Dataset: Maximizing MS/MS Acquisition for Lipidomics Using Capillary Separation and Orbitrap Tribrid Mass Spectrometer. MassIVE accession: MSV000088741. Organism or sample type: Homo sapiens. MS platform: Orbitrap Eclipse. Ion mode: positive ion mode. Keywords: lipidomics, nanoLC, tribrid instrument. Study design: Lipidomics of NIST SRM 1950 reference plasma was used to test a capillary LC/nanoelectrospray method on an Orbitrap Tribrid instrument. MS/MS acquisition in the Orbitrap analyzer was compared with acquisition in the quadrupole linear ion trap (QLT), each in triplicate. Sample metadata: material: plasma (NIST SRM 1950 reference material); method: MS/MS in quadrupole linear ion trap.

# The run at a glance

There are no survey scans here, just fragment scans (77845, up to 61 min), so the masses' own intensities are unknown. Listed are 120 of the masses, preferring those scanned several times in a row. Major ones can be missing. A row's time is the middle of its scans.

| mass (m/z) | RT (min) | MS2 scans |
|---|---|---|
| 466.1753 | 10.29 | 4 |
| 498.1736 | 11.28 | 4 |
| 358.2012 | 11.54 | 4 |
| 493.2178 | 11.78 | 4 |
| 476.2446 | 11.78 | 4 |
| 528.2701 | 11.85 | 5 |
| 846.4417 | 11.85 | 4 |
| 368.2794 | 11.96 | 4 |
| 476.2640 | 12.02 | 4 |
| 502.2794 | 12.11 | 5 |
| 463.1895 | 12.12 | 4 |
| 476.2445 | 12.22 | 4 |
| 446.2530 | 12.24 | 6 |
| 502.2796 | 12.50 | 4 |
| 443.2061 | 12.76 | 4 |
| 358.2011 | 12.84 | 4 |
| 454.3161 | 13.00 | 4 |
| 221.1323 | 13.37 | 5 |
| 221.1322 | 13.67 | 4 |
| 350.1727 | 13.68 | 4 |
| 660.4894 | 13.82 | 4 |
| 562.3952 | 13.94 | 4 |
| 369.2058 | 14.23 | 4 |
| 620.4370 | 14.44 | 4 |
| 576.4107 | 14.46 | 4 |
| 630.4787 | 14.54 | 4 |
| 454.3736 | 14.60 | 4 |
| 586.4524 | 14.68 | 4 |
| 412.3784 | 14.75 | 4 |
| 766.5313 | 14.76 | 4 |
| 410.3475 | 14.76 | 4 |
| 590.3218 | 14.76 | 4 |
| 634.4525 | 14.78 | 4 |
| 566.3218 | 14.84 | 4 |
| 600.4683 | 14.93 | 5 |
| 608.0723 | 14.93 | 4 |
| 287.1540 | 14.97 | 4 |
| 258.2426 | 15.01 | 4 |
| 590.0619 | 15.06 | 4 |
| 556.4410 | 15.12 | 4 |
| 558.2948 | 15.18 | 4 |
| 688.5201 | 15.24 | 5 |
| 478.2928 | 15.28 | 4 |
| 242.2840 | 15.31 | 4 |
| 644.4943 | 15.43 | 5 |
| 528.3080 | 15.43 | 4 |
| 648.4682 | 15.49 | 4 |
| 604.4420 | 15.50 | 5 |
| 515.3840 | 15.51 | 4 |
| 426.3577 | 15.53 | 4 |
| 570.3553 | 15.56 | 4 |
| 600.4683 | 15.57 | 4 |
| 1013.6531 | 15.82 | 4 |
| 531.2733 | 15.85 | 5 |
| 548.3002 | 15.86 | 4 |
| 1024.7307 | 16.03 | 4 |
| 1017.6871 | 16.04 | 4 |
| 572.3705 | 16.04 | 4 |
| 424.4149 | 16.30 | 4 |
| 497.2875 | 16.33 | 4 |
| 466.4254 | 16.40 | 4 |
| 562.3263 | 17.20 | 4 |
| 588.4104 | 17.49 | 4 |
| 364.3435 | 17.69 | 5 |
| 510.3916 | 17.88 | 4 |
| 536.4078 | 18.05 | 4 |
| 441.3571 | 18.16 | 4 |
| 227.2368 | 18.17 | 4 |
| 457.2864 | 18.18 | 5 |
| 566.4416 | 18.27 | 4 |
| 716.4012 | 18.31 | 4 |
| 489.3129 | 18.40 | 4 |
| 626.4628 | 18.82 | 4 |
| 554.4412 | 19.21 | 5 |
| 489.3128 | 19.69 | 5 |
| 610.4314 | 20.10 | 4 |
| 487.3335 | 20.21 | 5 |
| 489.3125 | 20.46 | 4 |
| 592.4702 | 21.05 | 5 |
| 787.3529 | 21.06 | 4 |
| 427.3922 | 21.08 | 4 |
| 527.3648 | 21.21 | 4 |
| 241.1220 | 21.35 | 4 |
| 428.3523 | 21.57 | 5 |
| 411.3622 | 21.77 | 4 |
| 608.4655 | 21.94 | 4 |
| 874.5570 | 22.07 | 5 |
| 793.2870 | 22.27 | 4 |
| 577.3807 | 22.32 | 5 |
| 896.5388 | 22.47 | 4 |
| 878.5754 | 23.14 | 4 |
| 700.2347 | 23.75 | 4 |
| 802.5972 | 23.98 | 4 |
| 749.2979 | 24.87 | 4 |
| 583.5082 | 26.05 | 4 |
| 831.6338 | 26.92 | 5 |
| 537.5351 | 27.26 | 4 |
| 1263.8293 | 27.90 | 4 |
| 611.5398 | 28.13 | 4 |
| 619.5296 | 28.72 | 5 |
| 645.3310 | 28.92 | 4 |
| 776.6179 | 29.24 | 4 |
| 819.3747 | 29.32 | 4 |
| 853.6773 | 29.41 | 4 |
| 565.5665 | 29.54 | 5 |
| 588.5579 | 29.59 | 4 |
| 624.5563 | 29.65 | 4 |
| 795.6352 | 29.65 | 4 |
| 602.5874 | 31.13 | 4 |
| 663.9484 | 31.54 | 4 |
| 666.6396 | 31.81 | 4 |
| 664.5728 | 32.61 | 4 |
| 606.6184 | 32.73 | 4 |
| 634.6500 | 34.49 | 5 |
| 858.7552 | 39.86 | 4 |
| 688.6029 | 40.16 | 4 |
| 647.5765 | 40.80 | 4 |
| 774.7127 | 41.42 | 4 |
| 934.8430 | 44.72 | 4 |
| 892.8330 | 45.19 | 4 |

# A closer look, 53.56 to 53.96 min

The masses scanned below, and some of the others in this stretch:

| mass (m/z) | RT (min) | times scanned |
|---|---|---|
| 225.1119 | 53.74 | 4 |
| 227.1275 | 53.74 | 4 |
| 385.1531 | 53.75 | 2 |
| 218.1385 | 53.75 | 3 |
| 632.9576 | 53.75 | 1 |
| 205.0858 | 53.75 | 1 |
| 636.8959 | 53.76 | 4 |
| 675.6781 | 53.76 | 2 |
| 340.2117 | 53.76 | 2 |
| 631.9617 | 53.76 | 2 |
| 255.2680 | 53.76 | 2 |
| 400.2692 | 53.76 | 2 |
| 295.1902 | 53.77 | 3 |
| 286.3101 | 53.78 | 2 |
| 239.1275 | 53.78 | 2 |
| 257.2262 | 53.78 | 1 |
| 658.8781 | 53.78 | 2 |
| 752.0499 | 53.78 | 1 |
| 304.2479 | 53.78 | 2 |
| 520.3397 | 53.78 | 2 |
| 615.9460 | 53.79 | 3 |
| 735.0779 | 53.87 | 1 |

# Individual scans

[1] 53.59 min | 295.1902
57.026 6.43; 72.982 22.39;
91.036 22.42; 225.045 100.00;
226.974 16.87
Reads as siloxane background ion. A better scan would help confirm this. (p = 0.93)

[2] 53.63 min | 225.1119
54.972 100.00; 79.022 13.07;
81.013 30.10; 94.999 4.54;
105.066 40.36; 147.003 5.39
Best ion formula, uncertain: C12H17O4+. A better scan would help confirm this.

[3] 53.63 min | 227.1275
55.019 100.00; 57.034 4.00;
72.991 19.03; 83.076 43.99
The ion is C12H19O4+. A better scan would help confirm this.

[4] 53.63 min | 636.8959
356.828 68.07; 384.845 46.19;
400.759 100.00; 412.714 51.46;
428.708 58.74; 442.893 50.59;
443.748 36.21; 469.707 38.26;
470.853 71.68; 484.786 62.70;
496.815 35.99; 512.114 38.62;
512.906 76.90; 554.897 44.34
Reads as inorganic or metal-containing ion. (p = 0.65)

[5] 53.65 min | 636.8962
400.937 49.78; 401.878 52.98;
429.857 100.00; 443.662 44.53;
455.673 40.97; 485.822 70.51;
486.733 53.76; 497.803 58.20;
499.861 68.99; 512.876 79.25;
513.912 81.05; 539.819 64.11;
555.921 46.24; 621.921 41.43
Reads as inorganic or metal-containing ion. (p = 0.65)

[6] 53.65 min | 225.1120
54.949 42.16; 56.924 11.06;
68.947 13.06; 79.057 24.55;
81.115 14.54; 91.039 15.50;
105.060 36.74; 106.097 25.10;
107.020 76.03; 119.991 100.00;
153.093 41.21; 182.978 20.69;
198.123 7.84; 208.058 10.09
The ion is C12H17O4+. A better scan would help confirm this. Much of the strong signal is not assigned to this ion.

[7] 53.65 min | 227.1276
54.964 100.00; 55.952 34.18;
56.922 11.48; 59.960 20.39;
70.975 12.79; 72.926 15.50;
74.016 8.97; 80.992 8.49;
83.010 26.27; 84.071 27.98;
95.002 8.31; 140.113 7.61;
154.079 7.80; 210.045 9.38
The ion is C12H19O4+. A better scan would help confirm this. Much of the strong signal is not assigned to this ion.

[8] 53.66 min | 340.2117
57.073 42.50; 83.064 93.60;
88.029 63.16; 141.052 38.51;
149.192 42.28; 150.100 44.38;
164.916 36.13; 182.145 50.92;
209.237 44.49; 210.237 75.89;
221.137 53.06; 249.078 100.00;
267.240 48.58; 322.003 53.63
Best ion formula, uncertain: C18H30NO5+.

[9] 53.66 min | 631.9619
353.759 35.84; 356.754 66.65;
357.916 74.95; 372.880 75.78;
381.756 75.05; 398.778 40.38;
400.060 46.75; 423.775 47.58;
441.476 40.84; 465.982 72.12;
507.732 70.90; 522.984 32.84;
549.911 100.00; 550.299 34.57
Reads as inorganic or metal-containing ion. (p = 0.65)

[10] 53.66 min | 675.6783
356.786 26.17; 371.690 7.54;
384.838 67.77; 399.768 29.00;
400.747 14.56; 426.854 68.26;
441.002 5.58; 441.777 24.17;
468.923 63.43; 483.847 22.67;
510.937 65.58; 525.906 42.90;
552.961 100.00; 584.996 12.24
Reads as inorganic or metal-containing ion. (p = 0.65)

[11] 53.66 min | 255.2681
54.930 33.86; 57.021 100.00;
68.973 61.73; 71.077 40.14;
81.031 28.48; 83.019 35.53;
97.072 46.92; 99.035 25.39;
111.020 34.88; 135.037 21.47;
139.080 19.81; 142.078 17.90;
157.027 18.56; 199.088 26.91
No confident formula. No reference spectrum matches.

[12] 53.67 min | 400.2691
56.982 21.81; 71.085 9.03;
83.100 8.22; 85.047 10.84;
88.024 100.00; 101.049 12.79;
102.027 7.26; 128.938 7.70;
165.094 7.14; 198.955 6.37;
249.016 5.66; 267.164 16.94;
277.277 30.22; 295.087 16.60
Best ion formula, uncertain: C21H38NO6+. Much of the strong signal is not assigned to this ion.

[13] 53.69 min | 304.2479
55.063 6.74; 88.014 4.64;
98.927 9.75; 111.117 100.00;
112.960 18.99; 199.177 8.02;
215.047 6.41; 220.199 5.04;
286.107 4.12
Best ion formula, uncertain: C16H34NO4+. (p = 0.85).
Peak formulas, by exact mass: 111.117 C8H15+

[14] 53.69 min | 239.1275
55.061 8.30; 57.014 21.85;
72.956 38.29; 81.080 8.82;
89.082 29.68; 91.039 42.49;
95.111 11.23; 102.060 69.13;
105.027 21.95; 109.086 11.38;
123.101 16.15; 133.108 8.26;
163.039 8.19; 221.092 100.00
No confident formula. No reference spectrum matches.

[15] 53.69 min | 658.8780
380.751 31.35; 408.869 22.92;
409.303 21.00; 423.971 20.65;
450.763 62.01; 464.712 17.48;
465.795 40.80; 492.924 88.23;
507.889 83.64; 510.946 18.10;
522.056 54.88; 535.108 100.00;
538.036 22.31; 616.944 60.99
Reads as inorganic or metal-containing ion. (p = 0.65)

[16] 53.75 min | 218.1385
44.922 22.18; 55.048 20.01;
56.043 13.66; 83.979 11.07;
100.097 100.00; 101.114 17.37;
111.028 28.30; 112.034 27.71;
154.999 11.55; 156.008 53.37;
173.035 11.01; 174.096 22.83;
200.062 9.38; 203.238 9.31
Best ion formula, uncertain: C10H20NO4+. Much of the strong signal is not assigned to this ion.

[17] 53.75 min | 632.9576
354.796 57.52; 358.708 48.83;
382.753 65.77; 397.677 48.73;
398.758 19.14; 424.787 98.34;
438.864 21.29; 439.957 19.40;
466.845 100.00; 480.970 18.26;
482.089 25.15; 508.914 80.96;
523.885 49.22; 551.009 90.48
Reads as inorganic or metal-containing ion. (p = 0.65)

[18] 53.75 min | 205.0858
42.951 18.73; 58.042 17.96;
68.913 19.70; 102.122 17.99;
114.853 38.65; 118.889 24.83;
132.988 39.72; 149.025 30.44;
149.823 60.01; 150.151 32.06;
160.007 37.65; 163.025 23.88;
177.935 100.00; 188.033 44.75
No confident formula. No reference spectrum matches.

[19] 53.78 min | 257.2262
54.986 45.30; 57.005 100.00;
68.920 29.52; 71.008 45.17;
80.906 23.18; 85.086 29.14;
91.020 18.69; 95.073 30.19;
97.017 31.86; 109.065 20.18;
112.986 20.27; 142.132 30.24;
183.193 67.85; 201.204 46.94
No confident formula. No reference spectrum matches.

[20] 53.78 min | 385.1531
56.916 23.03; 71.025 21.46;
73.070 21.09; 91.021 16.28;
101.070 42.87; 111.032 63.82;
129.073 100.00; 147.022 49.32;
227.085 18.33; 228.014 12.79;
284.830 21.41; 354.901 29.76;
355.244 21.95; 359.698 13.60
No confident formula. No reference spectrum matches.

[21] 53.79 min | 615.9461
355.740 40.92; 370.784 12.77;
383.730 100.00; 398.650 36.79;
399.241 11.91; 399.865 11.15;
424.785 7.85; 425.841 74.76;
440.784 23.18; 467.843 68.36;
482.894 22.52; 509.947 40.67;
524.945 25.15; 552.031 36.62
Reads as inorganic or metal-containing ion. (p = 0.65)

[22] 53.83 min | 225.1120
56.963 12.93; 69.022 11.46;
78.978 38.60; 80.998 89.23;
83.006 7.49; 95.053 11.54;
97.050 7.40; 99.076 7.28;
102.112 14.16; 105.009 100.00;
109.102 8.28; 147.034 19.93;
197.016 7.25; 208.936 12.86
The ion is C12H17O4+. A better scan would help confirm this.

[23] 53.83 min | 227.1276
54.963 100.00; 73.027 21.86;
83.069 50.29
The ion is C12H19O4+. A better scan would help confirm this.

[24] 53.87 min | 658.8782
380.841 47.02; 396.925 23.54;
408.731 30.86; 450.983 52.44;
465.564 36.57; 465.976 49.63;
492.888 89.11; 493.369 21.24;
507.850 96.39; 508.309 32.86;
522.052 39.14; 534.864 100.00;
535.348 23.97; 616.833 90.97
Reads as inorganic or metal-containing ion. (p = 0.65)

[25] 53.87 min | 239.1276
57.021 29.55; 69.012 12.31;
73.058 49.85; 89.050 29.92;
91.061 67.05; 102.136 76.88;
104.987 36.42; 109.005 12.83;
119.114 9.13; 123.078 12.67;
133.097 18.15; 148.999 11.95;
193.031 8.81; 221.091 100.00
No confident formula. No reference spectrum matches.

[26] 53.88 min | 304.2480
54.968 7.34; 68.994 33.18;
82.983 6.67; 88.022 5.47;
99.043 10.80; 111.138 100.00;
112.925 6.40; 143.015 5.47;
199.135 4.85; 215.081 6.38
Best ion formula, uncertain: C16H34NO4+. A better scan would help confirm this. Much of the strong signal is not assigned to this ion.

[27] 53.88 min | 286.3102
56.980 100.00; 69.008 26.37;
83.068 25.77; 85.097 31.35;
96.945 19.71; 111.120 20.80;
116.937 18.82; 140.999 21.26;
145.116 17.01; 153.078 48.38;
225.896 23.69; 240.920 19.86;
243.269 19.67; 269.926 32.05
No confident formula. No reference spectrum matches.

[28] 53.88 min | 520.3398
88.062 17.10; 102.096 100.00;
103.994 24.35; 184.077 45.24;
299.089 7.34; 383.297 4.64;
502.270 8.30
Best ion formula, uncertain: C26H51NO7P+. Much of the strong signal is not assigned to this ion.

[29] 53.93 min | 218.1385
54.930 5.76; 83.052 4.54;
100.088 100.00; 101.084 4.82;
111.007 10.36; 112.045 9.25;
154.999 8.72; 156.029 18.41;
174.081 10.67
The ion is C10H20NO4+. (p = 0.97).
Peak formulas, by exact mass: 111.007 C5H3O3+

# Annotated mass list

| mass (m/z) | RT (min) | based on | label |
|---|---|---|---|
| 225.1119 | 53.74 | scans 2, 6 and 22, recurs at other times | tentatively C12H17O4+ (perhaps background, or a peak's tail) |
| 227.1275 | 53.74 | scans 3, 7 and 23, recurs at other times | probably C12H19O4+ (perhaps background, or a peak's tail) |
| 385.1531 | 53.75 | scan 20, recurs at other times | unassigned (perhaps background, or a peak's tail) |
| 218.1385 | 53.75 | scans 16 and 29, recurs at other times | tentatively C10H20NO4+ (the spectrum may be mixed) (perhaps background, or a peak's tail) |
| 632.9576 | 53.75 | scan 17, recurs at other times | probably an inorganic or metal-containing ion (perhaps background, or a peak's tail) |
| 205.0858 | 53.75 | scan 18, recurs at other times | unassigned (perhaps background, or a peak's tail) |
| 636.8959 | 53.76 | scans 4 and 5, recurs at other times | probably an inorganic or metal-containing ion (perhaps background, or a peak's tail) |
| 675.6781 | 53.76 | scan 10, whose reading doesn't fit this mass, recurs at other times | unassigned (perhaps background, or a peak's tail) |
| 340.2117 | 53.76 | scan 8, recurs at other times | tentatively C18H30NO5+ (perhaps background, or a peak's tail) |
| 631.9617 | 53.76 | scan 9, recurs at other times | probably an inorganic or metal-containing ion (perhaps background, or a peak's tail) |
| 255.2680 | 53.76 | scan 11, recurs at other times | unassigned (perhaps background, or a peak's tail) |
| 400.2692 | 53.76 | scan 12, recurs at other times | tentatively C21H38NO6+ (the spectrum may be mixed) (perhaps background, or a peak's tail) |
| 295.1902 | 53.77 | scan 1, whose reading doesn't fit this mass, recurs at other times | unassigned (perhaps background, or a peak's tail) |
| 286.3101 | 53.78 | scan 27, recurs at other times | unassigned (perhaps background, or a peak's tail) |
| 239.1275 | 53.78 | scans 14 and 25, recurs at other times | unassigned (perhaps background, or a peak's tail) |
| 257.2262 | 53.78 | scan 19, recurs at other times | unassigned (perhaps background, or a peak's tail) |
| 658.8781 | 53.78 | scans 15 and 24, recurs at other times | probably an inorganic or metal-containing ion (perhaps background, or a peak's tail) |
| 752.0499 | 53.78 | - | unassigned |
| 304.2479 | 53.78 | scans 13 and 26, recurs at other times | tentatively C16H34NO4+ (perhaps background, or a peak's tail) |
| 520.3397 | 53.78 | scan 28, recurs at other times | tentatively C26H51NO7P+ (the spectrum may be mixed) (perhaps background, or a peak's tail) |
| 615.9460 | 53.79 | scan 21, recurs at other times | probably an inorganic or metal-containing ion (perhaps background, or a peak's tail) |
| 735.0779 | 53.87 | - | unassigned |